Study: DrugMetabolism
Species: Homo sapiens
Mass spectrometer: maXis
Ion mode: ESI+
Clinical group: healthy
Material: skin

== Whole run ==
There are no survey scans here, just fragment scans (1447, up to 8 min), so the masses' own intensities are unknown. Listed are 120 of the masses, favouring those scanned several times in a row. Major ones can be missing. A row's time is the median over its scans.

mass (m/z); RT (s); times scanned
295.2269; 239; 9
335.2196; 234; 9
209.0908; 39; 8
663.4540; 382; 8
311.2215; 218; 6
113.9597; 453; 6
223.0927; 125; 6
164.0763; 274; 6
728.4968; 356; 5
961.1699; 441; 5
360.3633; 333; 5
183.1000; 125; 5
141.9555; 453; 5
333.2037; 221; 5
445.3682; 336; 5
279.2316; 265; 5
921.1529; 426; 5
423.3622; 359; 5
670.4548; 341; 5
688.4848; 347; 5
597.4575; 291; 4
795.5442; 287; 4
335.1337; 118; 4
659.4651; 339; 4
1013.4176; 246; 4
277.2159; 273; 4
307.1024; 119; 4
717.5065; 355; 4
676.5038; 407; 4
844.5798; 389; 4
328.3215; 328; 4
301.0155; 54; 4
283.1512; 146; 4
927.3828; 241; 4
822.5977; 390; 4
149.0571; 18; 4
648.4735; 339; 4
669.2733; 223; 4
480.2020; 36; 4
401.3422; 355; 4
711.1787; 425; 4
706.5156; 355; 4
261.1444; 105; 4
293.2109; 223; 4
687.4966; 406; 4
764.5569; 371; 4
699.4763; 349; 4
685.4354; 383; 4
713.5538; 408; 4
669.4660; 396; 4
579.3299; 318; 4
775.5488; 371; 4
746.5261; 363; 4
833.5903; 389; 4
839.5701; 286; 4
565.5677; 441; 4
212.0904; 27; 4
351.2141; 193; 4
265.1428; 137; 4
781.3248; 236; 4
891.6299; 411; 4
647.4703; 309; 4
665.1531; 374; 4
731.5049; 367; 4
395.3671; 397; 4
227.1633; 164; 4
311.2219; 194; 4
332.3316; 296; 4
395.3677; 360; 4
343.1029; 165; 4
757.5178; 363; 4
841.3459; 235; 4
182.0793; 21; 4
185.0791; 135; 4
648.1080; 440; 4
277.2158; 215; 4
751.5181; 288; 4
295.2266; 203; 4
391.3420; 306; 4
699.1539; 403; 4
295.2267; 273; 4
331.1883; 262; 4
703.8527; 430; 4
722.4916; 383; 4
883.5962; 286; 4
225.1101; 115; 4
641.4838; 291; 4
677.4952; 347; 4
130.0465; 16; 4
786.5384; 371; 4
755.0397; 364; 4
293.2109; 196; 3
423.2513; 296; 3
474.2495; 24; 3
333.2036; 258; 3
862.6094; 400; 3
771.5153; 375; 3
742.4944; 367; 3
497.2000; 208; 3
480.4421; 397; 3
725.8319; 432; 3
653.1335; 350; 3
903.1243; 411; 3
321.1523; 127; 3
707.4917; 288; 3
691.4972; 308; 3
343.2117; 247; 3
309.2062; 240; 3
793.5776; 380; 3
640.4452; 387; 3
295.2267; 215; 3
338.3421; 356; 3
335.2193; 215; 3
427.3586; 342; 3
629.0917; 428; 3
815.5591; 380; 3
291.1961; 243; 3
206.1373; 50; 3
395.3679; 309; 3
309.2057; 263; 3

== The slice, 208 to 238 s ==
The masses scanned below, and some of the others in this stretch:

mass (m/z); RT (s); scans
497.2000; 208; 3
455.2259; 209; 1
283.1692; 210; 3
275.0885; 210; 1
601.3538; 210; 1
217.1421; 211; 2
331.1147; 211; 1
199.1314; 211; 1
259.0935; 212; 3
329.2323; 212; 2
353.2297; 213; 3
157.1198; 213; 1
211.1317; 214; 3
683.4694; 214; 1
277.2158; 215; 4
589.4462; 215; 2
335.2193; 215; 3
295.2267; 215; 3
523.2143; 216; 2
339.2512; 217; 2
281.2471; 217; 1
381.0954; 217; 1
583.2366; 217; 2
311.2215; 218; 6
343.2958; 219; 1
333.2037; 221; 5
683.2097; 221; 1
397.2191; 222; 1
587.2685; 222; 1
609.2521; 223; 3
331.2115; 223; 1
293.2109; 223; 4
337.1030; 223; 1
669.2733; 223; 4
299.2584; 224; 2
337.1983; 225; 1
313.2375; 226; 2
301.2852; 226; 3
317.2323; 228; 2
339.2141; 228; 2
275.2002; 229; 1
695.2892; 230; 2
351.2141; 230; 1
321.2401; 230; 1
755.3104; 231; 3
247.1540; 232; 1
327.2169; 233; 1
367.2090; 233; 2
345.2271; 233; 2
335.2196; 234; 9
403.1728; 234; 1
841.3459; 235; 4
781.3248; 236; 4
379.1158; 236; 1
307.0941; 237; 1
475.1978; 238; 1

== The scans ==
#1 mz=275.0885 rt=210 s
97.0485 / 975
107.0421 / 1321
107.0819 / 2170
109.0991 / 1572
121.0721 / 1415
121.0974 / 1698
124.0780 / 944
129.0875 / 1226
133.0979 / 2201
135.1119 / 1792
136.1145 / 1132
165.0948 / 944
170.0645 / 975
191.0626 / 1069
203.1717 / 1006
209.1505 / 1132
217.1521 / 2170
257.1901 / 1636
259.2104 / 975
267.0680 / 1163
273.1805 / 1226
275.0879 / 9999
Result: Best ion formula, uncertain: C13H16NaO5+.

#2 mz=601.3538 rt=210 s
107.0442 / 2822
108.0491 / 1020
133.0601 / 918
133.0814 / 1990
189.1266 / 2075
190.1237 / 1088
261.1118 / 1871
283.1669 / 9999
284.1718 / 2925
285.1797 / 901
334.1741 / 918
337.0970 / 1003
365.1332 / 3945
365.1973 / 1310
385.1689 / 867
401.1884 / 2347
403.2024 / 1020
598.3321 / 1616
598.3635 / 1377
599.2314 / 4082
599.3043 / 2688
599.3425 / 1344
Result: Best ion formula, uncertain: C38H49O6+. This scan alone may not settle the call.

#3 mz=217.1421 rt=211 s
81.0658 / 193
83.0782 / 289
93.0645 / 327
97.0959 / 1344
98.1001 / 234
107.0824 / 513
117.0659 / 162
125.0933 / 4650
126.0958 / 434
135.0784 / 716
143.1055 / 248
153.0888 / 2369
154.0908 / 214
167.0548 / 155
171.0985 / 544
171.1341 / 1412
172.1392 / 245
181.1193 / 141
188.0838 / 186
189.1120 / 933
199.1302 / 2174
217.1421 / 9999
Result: The ion is C11H21O4+. This scan alone may not settle the call.

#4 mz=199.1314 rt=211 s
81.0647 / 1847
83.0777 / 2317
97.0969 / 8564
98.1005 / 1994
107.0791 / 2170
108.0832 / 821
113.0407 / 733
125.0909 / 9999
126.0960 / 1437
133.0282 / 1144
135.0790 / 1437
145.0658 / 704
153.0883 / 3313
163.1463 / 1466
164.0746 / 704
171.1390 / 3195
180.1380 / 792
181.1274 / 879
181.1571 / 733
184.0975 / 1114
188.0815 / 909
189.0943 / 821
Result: The ion is C11H19O3+. This scan alone may not settle the call. Some main peaks are unassigned, so the spectrum may be mixed.

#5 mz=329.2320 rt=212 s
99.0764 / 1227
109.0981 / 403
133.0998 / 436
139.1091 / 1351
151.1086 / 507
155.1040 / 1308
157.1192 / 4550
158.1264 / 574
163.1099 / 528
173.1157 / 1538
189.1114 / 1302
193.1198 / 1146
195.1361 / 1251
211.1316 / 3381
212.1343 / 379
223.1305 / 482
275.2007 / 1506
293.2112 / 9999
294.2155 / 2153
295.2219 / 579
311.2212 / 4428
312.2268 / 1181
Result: Ion C18H33O5+, likely [M+H]+ of C18H32O5; structure open.
Peak assignments: m/z 133.0998 C10H13+; m/z 163.1099 C11H15O+; m/z 173.1157 C9H17O3+ (C9H16O2 lost); m/z 189.1114 C9H17O4+ (C9H16O lost); m/z 195.1361 C12H19O2+ (C6H14O3 lost); m/z 211.1316 C12H19O3+ (C6H14O2 lost); m/z 275.2007 C18H27O2+ (3 H2O lost); m/z 293.2112 C18H29O3+ (2 H2O lost); m/z 311.2212 C18H31O4+ (H2O lost)

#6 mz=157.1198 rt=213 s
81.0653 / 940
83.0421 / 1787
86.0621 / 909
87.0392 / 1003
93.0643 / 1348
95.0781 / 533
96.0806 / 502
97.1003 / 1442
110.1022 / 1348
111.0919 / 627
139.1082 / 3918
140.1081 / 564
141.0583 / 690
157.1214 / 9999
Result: Precursor loses H2O to 139.1082. Low-mass fragments fit 111.0919 C6H11N2+, 97.1003 C7H13+, 96.0806 C6H10N+.

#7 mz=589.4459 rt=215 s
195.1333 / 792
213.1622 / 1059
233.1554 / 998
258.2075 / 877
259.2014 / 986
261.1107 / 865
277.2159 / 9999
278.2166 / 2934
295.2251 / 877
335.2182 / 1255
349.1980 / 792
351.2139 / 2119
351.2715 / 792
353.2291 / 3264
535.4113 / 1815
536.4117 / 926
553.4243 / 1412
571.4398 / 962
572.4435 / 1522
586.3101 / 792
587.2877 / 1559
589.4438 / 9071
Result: Best ion formula, uncertain: C36H61O6+.
Peak assignments: m/z 213.1622 C16H21+; m/z 261.1107 C15H17O4+; m/z 277.2159 C18H29O2+; m/z 295.2251 C18H31O3+; m/z 335.2182 C20H31O4+; m/z 349.1980 C20H29O5+; m/z 351.2139 C20H31O5+; m/z 351.2715 C18H39O6+; m/z 353.2291 C20H33O5+; m/z 535.4113 C36H55O3+ (3 H2O lost); m/z 553.4243 C36H57O4+ (2 H2O lost); m/z 589.4438 precursor

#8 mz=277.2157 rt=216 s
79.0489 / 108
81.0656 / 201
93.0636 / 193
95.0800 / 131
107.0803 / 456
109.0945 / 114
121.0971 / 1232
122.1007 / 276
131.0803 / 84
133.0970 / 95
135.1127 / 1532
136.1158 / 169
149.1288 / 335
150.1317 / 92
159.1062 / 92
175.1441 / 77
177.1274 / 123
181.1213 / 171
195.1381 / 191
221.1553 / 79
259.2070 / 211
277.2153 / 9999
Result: The ion is C18H29O2+.

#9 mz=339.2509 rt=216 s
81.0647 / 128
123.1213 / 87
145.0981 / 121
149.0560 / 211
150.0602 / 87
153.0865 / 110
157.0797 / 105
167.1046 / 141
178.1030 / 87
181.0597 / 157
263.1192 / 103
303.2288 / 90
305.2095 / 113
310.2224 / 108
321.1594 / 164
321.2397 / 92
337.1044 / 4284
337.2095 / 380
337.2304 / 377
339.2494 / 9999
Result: Best ion formula, uncertain: C18H36NaO4+. This scan alone may not settle the call.

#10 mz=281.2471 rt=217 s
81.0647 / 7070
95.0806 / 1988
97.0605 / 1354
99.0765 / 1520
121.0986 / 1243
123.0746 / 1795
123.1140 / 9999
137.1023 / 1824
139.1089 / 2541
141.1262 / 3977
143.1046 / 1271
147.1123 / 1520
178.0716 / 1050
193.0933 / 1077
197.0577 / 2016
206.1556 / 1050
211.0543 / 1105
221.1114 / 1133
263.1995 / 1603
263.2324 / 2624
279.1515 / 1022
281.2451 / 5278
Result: Best ion formula, uncertain: C18H33O2+. Some main peaks are unassigned, so the spectrum may be mixed.

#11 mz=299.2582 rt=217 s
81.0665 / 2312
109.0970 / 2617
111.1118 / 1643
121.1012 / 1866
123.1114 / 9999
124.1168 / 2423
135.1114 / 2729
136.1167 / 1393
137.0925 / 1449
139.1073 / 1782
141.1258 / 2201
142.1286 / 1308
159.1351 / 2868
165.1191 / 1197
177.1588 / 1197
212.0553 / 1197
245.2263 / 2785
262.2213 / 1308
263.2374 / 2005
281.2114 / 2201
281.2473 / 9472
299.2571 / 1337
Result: Best ion formula, uncertain: C18H35O3+. Some main peaks are unassigned, so the spectrum may be mixed.

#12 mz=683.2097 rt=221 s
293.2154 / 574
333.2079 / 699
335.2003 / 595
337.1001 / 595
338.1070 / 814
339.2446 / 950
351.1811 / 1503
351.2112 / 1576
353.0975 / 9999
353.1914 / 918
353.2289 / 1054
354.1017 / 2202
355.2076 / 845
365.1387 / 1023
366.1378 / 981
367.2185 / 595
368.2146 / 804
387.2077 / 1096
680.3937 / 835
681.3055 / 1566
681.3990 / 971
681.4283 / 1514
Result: Best ion formula, uncertain: C36H36NaO12+.
Peak assignments: m/z 333.2079 C20H29O4+; m/z 335.2003 C23H27O2+; m/z 351.1811 C19H27O6+

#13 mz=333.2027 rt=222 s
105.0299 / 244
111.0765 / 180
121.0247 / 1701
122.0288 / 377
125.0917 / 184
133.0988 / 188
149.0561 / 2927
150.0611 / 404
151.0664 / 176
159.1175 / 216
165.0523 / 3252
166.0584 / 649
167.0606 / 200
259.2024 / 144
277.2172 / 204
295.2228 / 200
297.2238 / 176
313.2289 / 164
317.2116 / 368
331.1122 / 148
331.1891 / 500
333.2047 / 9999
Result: Best ion formula, uncertain: C20H29O4+. This scan alone may not settle the call.

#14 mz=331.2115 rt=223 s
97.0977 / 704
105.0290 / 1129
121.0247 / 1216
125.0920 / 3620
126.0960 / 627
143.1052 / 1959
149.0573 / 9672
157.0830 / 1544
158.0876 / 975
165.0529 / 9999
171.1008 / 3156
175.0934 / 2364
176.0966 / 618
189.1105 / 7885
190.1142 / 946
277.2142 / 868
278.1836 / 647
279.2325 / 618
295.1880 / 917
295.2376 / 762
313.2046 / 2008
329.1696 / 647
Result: Best ion formula, uncertain: C17H31O6+.
Chance of each structure for C17H30O6 [M+H]+: CC(C)(CCCCOC(=O)CCCCC(C)(C)C(=O)O)C(=O)O, p=7%; CCC1OC(C(C)OCC2COC(C)(CCC(C)=O)O2)CC1O, p=5%; none of these, p=88%
Peak assignments: m/z 143.1052 C8H15O2+ (C9H16O4 lost); m/z 149.0573 C9H9O2+; m/z 165.0529 C9H9O3+; m/z 171.1008 C9H15O3+ (C8H16O3 lost); m/z 189.1105 C9H17O4+ (C8H14O2 lost); m/z 295.1880 C17H27O4+ (2 H2O lost)

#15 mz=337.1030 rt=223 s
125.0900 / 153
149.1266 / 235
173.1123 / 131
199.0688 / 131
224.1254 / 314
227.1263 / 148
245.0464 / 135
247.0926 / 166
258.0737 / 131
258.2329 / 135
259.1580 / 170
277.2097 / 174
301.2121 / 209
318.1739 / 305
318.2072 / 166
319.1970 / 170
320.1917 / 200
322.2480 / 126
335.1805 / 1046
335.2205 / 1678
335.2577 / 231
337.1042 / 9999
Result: Low-mass fragments fit 149.1266 C6H17N2O2+.

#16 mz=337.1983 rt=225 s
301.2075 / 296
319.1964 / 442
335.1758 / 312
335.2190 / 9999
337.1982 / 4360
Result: Best ion formula, uncertain: C17H30NaO5+. This ion alone may not settle the call.

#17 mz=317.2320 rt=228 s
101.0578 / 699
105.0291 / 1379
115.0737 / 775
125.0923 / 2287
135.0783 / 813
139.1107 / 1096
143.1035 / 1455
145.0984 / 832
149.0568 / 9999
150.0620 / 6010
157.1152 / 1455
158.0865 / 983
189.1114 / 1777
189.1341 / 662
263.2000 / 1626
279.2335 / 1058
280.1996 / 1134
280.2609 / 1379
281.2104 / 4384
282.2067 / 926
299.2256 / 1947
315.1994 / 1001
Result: Best ion formula, uncertain: C17H33O5+. This spectrum alone may not be enough to confirm it. Some main peaks are unassigned, so the spectrum may be mixed.

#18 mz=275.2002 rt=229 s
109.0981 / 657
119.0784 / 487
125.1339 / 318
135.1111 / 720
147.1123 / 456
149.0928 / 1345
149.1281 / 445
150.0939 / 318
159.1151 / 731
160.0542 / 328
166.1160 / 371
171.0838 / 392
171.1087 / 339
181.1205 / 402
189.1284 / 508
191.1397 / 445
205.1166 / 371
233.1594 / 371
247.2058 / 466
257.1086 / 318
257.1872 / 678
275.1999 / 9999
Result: The ion is C18H27O2+. This scan alone may not settle the call.

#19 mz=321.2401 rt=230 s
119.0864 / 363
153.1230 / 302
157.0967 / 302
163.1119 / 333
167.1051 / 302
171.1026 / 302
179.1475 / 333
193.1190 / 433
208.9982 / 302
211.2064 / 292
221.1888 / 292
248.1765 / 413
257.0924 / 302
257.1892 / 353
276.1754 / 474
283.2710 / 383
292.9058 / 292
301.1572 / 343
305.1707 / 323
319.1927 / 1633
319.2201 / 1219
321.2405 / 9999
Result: Best ion formula, uncertain: C18H34NaO3+. This ion alone may not settle the call.

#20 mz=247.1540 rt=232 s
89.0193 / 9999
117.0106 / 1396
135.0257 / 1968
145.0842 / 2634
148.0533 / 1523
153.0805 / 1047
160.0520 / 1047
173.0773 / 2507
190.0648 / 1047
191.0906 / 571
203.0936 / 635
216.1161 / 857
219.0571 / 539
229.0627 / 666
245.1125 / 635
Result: Ion C12H23O5+, likely [M+H]+ of C12H22O5; structure open. Some main peaks are unassigned, so the spectrum may be mixed.

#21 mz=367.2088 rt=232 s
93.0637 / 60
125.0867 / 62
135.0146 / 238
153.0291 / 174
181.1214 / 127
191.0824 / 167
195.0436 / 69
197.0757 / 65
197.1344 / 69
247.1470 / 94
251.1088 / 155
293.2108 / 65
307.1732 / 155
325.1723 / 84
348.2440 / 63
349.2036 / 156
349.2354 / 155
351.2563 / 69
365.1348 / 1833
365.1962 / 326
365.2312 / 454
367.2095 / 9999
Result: Best ion formula, uncertain: C18H32NaO6+. This ion alone may not settle the call.

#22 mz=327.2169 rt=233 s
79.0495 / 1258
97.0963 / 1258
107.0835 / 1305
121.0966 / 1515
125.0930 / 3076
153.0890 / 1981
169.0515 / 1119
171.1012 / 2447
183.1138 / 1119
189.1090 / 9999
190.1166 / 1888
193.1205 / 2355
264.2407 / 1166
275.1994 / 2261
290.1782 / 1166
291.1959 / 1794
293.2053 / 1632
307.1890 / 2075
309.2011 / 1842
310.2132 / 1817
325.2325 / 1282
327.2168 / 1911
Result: Best ion formula, uncertain: C18H31O5+. This spectrum alone may not be enough to confirm it. Some main peaks are unassigned, so the spectrum may be mixed.

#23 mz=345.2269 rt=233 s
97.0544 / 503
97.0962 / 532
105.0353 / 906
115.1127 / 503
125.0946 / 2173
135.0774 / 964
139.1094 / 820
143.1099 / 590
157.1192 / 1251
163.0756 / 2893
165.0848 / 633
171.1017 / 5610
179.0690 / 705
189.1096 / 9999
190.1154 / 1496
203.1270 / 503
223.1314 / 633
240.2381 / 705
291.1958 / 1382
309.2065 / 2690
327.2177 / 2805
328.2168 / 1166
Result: Best ion formula, uncertain: C18H33O6+.
Peak assignments: m/z 115.1127 C7H15O+; m/z 125.0946 C8H13O+; m/z 139.1094 C9H15O+; m/z 163.0756 C10H11O2+; m/z 171.1017 C9H15O3+ (C9H18O3 lost); m/z 179.0690 C10H11O3+; m/z 189.1096 C9H17O4+ (C9H16O2 lost); m/z 203.1270 C10H19O4+ (C8H14O2 lost); m/z 291.1958 C18H27O3+ (3 H2O lost); m/z 309.2065 C18H29O4+ (2 H2O lost); m/z 327.2177 C18H31O5+ (H2O lost)

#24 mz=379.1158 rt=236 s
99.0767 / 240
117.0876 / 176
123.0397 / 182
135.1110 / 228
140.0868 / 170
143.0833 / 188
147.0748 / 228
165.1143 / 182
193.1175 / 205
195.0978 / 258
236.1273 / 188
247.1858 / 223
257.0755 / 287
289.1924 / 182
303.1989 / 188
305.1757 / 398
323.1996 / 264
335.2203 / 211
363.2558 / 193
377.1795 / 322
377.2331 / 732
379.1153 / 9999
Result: Low-mass fragments fit 147.0748 C5H11N2O3+, 135.1110 C5H15N2O2+.

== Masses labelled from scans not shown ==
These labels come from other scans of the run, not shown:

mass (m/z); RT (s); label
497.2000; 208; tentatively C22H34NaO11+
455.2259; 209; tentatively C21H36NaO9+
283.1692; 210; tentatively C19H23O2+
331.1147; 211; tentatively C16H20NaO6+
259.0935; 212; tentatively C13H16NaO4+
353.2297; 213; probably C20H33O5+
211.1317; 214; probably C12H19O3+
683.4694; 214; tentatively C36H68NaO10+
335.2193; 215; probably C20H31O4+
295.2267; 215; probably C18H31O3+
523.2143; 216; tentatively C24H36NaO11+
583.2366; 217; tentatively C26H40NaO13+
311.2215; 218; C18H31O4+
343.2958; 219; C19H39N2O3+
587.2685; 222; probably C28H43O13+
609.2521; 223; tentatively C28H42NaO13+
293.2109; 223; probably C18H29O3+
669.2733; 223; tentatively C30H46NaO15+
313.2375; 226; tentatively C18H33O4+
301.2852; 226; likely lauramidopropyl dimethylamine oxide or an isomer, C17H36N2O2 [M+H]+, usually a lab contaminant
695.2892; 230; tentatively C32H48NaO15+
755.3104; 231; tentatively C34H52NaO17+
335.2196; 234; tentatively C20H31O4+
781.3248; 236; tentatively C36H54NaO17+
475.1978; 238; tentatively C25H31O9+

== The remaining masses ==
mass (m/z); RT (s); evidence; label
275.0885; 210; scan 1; tentatively C13H16NaO5+
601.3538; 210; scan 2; tentatively C38H49O6+
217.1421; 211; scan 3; probably C11H21O4+
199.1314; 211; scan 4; probably C11H19O3+ (the spectrum may be mixed)
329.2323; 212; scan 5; probably C18H32O5 [M+H]+
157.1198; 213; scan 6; unknown
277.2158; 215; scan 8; probably C18H29O2+
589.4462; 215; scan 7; tentatively C36H61O6+
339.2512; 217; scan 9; tentatively C18H36NaO4+
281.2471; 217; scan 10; tentatively C18H33O2+ (the spectrum may be mixed)
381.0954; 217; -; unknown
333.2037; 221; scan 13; tentatively C20H29O4+
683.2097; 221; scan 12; tentatively C36H36NaO12+
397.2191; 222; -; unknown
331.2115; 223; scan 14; tentatively C17H31O6+
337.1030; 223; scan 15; unknown
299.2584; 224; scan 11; tentatively C18H35O3+ (the spectrum may be mixed)
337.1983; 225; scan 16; tentatively C17H30NaO5+
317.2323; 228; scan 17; tentatively C17H33O5+ (the spectrum may be mixed)
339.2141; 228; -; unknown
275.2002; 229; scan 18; probably C18H27O2+
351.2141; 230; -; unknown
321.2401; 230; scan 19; tentatively C18H34NaO3+
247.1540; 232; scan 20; probably C12H22O5 [M+H]+ (the spectrum may be mixed)
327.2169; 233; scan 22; tentatively C18H31O5+ (the spectrum may be mixed)
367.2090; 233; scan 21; tentatively C18H32NaO6+
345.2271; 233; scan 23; tentatively C18H33O6+
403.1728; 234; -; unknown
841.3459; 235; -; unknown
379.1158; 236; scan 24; unknown
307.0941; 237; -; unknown